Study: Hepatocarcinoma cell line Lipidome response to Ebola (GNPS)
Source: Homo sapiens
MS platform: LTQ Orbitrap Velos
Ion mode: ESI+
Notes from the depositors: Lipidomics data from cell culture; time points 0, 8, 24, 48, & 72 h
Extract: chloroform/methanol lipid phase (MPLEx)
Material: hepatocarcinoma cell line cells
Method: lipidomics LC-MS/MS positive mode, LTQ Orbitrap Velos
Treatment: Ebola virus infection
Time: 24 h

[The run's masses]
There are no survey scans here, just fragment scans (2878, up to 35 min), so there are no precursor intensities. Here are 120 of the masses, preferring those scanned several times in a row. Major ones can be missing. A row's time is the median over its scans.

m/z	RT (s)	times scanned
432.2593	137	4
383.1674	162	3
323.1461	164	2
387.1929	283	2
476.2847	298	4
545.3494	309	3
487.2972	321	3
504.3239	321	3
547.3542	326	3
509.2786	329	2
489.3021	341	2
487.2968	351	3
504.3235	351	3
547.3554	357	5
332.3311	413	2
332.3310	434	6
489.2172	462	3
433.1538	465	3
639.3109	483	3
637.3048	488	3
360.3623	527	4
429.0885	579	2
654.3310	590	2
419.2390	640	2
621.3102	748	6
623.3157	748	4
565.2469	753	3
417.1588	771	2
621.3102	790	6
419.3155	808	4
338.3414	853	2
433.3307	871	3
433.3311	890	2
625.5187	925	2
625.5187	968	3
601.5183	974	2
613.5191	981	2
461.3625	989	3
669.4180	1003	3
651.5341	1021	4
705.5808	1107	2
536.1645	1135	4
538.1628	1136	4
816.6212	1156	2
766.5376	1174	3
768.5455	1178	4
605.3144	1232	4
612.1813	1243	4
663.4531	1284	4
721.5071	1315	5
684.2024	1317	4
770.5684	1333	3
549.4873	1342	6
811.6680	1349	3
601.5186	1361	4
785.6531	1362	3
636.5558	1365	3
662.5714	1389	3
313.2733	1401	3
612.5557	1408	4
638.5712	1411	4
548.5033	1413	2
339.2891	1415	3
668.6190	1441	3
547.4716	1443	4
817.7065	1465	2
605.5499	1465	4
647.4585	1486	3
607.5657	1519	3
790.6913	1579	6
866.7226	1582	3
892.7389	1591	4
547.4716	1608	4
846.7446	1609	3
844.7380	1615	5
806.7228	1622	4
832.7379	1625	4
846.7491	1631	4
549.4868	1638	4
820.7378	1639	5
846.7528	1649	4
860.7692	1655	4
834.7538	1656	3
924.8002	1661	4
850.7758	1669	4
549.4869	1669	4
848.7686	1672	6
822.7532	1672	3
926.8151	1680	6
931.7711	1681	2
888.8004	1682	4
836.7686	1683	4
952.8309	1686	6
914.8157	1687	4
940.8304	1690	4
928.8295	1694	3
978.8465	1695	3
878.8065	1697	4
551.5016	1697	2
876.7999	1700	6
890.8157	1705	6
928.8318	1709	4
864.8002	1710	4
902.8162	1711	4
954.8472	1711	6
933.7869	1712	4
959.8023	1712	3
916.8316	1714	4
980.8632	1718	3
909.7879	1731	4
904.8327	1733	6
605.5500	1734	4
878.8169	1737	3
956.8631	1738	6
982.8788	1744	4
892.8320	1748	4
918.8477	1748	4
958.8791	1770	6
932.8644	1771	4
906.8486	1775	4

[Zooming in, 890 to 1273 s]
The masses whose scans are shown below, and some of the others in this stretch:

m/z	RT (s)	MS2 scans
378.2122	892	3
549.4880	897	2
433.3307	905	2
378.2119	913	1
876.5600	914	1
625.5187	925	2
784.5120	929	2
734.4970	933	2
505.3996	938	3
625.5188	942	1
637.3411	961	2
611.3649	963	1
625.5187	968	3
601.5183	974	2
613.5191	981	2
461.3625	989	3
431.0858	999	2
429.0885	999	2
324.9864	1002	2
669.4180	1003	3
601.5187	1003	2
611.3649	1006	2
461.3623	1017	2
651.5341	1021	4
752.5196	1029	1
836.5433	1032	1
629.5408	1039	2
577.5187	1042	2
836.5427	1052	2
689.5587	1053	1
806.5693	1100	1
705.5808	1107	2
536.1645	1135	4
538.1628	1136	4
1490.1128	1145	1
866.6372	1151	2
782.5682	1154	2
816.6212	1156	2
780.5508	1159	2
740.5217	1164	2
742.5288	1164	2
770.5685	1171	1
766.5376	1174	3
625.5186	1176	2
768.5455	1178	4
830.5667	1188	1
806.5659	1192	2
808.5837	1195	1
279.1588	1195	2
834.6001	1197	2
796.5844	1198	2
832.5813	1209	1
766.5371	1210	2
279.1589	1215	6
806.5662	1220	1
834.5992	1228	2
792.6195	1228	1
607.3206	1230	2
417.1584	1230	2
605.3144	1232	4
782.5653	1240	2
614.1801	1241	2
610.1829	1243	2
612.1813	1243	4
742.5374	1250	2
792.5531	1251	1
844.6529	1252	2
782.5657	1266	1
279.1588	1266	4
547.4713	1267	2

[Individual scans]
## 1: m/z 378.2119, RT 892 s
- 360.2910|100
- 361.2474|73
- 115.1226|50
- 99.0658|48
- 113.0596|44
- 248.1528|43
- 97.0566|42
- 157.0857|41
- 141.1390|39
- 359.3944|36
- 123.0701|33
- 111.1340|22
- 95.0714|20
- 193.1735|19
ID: Small ions: 141.1390 C8H17N2+, 115.1226 C6H15N2+, 113.0596 C6H9O2+.

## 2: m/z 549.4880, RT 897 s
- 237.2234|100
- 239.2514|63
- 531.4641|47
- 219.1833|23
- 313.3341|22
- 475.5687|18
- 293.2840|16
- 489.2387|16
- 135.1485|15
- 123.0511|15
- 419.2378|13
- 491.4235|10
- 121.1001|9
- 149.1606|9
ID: Ion formula C35H65O4+; adduct and structure open. This scan alone may not settle the call.

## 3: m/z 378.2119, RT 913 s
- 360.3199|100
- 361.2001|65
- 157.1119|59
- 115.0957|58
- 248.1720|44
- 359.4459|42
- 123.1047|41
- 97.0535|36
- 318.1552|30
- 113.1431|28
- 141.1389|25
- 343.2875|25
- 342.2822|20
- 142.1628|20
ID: Small ions: 141.1389 C8H17N2+.

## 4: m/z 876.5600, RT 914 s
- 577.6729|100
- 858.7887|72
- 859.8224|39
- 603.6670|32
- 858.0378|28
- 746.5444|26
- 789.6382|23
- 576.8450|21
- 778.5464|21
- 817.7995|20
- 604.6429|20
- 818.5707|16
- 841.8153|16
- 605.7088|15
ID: Best ion formula, uncertain: C45H83NO13P+. Much of the strong signal is not assigned to this ion.

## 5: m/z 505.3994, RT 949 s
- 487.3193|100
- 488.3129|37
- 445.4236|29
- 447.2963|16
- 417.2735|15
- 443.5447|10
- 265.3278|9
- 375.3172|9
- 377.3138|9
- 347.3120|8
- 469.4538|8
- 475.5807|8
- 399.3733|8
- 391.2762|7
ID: Best ion formula, uncertain: C30H53N2O4+. This scan alone may not settle the call. Much of the strong signal is not assigned to this ion.

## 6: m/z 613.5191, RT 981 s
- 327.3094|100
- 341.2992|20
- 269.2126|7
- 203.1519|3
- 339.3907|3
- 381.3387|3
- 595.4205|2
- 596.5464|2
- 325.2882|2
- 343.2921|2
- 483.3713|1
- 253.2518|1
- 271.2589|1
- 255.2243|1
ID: Best ion formula, uncertain: C40H69O4+. Much of the strong signal is not assigned to this ion.

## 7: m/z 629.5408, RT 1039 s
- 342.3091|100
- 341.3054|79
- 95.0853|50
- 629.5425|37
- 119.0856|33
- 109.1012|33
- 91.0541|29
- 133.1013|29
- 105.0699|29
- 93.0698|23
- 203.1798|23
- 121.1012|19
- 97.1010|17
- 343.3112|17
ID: Small ions: 133.1013 C10H13+, 121.1012 C9H13+, 119.0856 C9H11+, 109.1012 C8H13+, 105.0699 C8H9+, 97.1010 C7H13+, 95.0853 C7H11+, 93.0698 C7H9+, 91.0541 C7H7+.

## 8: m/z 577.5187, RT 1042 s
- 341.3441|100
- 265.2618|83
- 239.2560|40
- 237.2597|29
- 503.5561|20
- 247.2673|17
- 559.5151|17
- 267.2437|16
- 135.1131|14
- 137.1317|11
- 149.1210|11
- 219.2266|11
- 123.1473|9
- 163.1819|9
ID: Best ion formula, uncertain: C37H69O4+.

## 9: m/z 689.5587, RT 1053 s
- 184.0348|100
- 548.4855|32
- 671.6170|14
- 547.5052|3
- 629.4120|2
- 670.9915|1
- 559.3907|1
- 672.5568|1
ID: Best ion formula, uncertain: C38H78N2O6P+. This scan alone may not settle the call.

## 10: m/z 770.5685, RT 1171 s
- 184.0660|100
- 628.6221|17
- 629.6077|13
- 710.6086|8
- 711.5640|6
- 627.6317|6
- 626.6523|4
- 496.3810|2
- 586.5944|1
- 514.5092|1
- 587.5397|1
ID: Best ion formula, uncertain: C43H81NO8P+.

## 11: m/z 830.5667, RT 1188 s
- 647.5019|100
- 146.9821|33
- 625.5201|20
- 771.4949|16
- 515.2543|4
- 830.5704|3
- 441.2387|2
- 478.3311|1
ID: Ion C46H82NNaO8P+, likely [M+Na]+ of C46H82NO8P; structure open. Estimated probability 0.78.
Peaks:
  m/z 146.9821 C2H5NaO4P+
  m/z 625.5201 C41H69O4+
  m/z 771.4949 C43H73NaO8P+
  m/z 830.5704 C46H82NNaO8P+ (precursor)

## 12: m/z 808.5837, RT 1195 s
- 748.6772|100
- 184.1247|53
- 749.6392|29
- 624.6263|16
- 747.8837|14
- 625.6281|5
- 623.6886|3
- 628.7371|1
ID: Best ion formula, uncertain: C46H83NO8P+. Much of the strong signal is not assigned to this ion.

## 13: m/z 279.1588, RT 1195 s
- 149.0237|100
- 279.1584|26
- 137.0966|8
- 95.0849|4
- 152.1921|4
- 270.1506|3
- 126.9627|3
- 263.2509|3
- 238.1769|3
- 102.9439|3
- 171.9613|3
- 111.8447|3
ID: [M+H]+ of C16H22O4; a weak lead is Dibutyl phthalate, CCCCOC(=O)c1ccccc1C(=O)OCCCC or something close to it. Estimated probability 0.50. Class: Benzene and substituted derivatives.
Peaks:
  m/z 95.0849 C7H11+
  m/z 137.0966 C9H13O+
  m/z 149.0237 C8H5O3+
  m/z 279.1584 C16H23O4+ (precursor)

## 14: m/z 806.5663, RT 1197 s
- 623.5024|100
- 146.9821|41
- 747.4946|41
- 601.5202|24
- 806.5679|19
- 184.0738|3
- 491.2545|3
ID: Best ion formula, uncertain: C44H82NNaO8P+. Estimated probability 0.73. Class: Glycerophospholipids. This scan alone may not settle the call.
Peaks:
  m/z 146.9821 C2H5NaO4P+
  m/z 601.5202 C39H69O4+
  m/z 747.4946 C41H73NaO8P+
  m/z 806.5679 C44H82NNaO8P+ (precursor)

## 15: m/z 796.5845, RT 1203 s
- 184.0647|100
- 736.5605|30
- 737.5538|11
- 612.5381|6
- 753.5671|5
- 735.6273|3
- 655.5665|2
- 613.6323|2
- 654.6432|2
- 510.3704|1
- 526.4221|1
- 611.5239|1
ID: Best ion formula, uncertain: C45H83NO8P+. This scan alone may not settle the call. Estimated probability 0.85.
Peaks:
  m/z 612.5381 C40H70NO3+

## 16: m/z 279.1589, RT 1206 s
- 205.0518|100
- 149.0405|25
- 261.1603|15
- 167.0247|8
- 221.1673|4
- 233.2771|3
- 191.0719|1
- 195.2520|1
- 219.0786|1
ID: Ion formula C16H23O4+; adduct and structure open. This scan alone may not settle the call. Much of the strong signal is not assigned to this ion.

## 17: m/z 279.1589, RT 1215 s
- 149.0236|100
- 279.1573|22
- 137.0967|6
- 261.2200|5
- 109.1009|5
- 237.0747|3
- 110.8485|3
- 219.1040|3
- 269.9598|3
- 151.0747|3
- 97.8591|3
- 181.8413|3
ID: [M+H]+ of C16H22O4; a weak lead is Dibutyl phthalate, CCCCOC(=O)c1ccccc1C(=O)OCCCC or something close to it. Estimated probability 0.50. Class: Benzene and substituted derivatives.
Peaks:
  m/z 109.1009 C8H13+
  m/z 137.0967 C9H13O+
  m/z 149.0236 C8H5O3+
  m/z 279.1573 C16H23O4+ (precursor)

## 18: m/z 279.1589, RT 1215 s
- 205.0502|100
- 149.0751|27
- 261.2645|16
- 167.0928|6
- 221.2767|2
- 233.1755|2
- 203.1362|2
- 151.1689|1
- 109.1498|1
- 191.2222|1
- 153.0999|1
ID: Ion formula C16H23O4+; adduct and structure open. This scan alone may not settle the call. Much of the strong signal is not assigned to this ion.

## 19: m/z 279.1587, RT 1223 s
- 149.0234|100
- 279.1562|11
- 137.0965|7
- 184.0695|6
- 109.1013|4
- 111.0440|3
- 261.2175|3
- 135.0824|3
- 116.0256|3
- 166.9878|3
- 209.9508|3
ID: [M+H]+ of C16H22O4; a weak lead is Dibutyl phthalate, CCCCOC(=O)c1ccccc1C(=O)OCCCC or something close to it. Estimated probability 0.50. Class: Benzene and substituted derivatives.
Peaks:
  m/z 109.1013 C8H13+
  m/z 137.0965 C9H13O+
  m/z 149.0234 C8H5O3+
  m/z 279.1562 C16H23O4+ (precursor)

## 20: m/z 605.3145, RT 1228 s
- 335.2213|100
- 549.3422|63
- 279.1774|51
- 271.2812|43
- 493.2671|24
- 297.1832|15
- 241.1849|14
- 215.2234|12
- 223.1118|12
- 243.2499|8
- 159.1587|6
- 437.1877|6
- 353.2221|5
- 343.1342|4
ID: Ion formula C33H51O6P2+; adduct and structure open. This scan alone may not settle the call. Much of the strong signal is not assigned to this ion.

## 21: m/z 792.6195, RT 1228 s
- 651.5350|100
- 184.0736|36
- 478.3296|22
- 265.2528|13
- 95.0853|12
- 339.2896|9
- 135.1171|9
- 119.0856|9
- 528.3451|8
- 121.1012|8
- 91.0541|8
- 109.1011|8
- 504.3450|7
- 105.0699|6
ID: Small ions: 135.1171 C10H15+, 121.1012 C9H13+, 119.0856 C9H11+, 109.1011 C8H13+, 105.0699 C8H9+, 95.0853 C7H11+, 91.0541 C7H7+.

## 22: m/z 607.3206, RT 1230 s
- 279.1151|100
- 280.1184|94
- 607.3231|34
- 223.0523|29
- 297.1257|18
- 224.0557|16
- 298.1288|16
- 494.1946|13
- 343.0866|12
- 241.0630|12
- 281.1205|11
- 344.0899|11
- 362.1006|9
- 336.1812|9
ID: Best ion formula, uncertain: C33H51O6P2+. The selected precursor is its M+2 isotope peak.

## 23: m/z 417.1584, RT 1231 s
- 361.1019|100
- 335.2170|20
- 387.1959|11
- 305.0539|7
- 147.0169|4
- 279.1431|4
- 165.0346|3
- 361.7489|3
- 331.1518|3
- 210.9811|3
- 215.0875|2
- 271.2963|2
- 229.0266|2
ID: Best ion formula, uncertain: C22H26ClN2O4+. This scan alone may not settle the call. Much of the strong signal is not assigned to this ion.

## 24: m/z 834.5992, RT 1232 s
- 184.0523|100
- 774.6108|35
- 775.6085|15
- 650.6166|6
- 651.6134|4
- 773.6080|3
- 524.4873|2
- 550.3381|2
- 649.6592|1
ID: A weak lead: PC 40:6, C48H84NO8P, [M+H]+. Estimated probability 0.59.

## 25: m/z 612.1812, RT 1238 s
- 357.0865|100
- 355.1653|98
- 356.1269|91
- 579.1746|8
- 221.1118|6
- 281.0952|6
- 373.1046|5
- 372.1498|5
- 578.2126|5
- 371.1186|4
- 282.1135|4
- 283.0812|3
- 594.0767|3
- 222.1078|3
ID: Candidate ion formulas, none certain: C29H30N3O12+, score 0.09.

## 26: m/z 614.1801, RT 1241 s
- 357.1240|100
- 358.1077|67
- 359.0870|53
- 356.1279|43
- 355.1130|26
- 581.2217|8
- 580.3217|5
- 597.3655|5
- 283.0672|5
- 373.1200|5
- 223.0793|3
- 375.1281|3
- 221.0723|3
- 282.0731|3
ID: Candidate ion formulas, none certain: C29H32N3O10S+, score 0.12.

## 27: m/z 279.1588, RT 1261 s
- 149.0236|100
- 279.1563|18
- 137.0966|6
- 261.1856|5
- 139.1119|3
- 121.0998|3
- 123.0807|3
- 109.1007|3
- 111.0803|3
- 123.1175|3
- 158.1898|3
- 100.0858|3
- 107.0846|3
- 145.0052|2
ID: [M+H]+ of C16H22O4; a weak lead is Dibutyl phthalate, CCCCOC(=O)c1ccccc1C(=O)OCCCC or something close to it. Estimated probability 0.50. Class: Benzene and substituted derivatives.
Peaks:
  m/z 137.0966 C9H13O+
  m/z 149.0236 C8H5O3+
  m/z 279.1563 C16H23O4+ (precursor)

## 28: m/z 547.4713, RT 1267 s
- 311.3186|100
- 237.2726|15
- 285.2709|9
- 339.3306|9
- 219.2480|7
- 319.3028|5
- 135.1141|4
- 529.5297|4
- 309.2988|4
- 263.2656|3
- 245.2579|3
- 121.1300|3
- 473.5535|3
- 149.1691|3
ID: Ion formula C35H63O4+; adduct and structure open. This scan alone may not settle the call.

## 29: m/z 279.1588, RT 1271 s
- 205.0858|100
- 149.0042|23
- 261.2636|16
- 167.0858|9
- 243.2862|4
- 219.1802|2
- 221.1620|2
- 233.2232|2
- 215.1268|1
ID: Ion C16H23O4+, likely [M+H]+ of C16H22O4; structure open. Estimated probability 0.90. Class: Benzene and substituted derivatives. This scan alone may not settle the call.
Candidates for C16H22O4 [M+H]+, with the chance of each:
  Dibutyl phthalate, CCCCOC(=O)c1ccccc1C(=O)OCCCC 0.29
  Diisobutyl phthalate, CC(C)COC(=O)c1ccccc1C(=O)OCC(C)C 0.05
  Octyl hydrogen phthalate, CCCCCCCCOC(=O)c1ccccc1C(=O)O 0.04
  not listed 0.62
Peaks:
  m/z 167.0858 C13H11+
  m/z 205.0858 C12H13O3+

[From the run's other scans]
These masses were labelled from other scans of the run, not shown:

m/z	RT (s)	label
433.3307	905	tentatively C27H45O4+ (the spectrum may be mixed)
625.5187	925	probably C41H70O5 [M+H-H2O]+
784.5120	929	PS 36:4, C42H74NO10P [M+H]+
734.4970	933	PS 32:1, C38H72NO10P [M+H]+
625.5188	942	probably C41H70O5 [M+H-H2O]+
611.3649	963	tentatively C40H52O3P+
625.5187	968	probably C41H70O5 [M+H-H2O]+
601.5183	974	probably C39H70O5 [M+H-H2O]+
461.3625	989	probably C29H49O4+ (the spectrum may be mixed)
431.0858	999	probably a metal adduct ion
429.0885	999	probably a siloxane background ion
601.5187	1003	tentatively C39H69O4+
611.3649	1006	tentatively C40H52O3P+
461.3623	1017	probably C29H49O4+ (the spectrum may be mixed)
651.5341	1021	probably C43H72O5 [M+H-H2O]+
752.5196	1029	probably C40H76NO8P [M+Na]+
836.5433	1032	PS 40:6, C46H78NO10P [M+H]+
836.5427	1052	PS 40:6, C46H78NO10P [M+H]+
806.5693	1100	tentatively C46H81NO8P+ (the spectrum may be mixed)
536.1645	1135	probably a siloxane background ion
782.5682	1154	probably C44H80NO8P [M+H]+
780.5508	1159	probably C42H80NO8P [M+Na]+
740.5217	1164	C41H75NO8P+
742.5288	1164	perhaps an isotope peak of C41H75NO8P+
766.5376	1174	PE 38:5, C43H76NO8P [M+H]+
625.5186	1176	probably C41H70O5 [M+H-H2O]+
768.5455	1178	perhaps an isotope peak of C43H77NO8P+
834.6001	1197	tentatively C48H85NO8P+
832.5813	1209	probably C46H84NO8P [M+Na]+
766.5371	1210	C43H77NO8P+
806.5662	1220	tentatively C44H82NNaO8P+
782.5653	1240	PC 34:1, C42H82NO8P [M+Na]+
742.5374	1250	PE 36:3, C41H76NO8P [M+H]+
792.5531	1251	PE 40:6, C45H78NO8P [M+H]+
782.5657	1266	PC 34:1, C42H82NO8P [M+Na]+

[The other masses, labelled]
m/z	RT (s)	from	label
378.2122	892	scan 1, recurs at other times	unlabelled (perhaps background, or a peak's tail)
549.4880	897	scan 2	probably C35H65O4+
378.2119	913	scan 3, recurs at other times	unlabelled (perhaps background, or a peak's tail)
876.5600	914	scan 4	tentatively C45H83NO13P+ (the spectrum may be mixed)
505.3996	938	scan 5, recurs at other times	tentatively C30H53N2O4+ (the spectrum may be mixed) (perhaps background, or a peak's tail)
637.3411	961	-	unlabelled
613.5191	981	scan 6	tentatively C40H69O4+ (the spectrum may be mixed)
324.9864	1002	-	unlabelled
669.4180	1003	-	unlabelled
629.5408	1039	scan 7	unlabelled
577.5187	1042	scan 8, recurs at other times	tentatively C37H69O4+ (perhaps background, or a peak's tail)
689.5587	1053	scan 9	tentatively C38H78N2O6P+
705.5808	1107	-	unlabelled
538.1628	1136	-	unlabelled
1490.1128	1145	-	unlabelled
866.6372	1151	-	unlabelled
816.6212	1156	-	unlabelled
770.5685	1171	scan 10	tentatively C43H81NO8P+
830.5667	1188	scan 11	probably C46H82NO8P [M+Na]+
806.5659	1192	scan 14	tentatively C44H82NNaO8P+
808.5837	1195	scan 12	tentatively C46H83NO8P+ (the spectrum may be mixed)
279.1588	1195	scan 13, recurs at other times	tentatively Dibutyl phthalate or an isomer, C16H22O4 [M+H]+, usually a lab contaminant (perhaps background, or a peak's tail)
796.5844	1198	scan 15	tentatively C45H83NO8P+
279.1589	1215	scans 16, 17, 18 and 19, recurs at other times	tentatively Dibutyl phthalate or an isomer, C16H22O4 [M+H]+, usually a lab contaminant (perhaps background, or a peak's tail)
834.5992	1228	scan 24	tentatively PC 40:6, C48H84NO8P [M+H]+
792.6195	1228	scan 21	unlabelled
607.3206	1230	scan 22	perhaps an isotope peak of C33H51O6P2+
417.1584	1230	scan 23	tentatively C22H26ClN2O4+ (the spectrum may be mixed)
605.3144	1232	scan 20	probably C33H51O6P2+ (the spectrum may be mixed)
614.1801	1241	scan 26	unlabelled
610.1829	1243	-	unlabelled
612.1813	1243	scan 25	unlabelled
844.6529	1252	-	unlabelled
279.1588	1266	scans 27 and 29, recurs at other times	tentatively Dibutyl phthalate or an isomer, C16H22O4 [M+H]+, usually a lab contaminant (perhaps background, or a peak's tail)
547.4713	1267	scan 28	probably C35H63O4+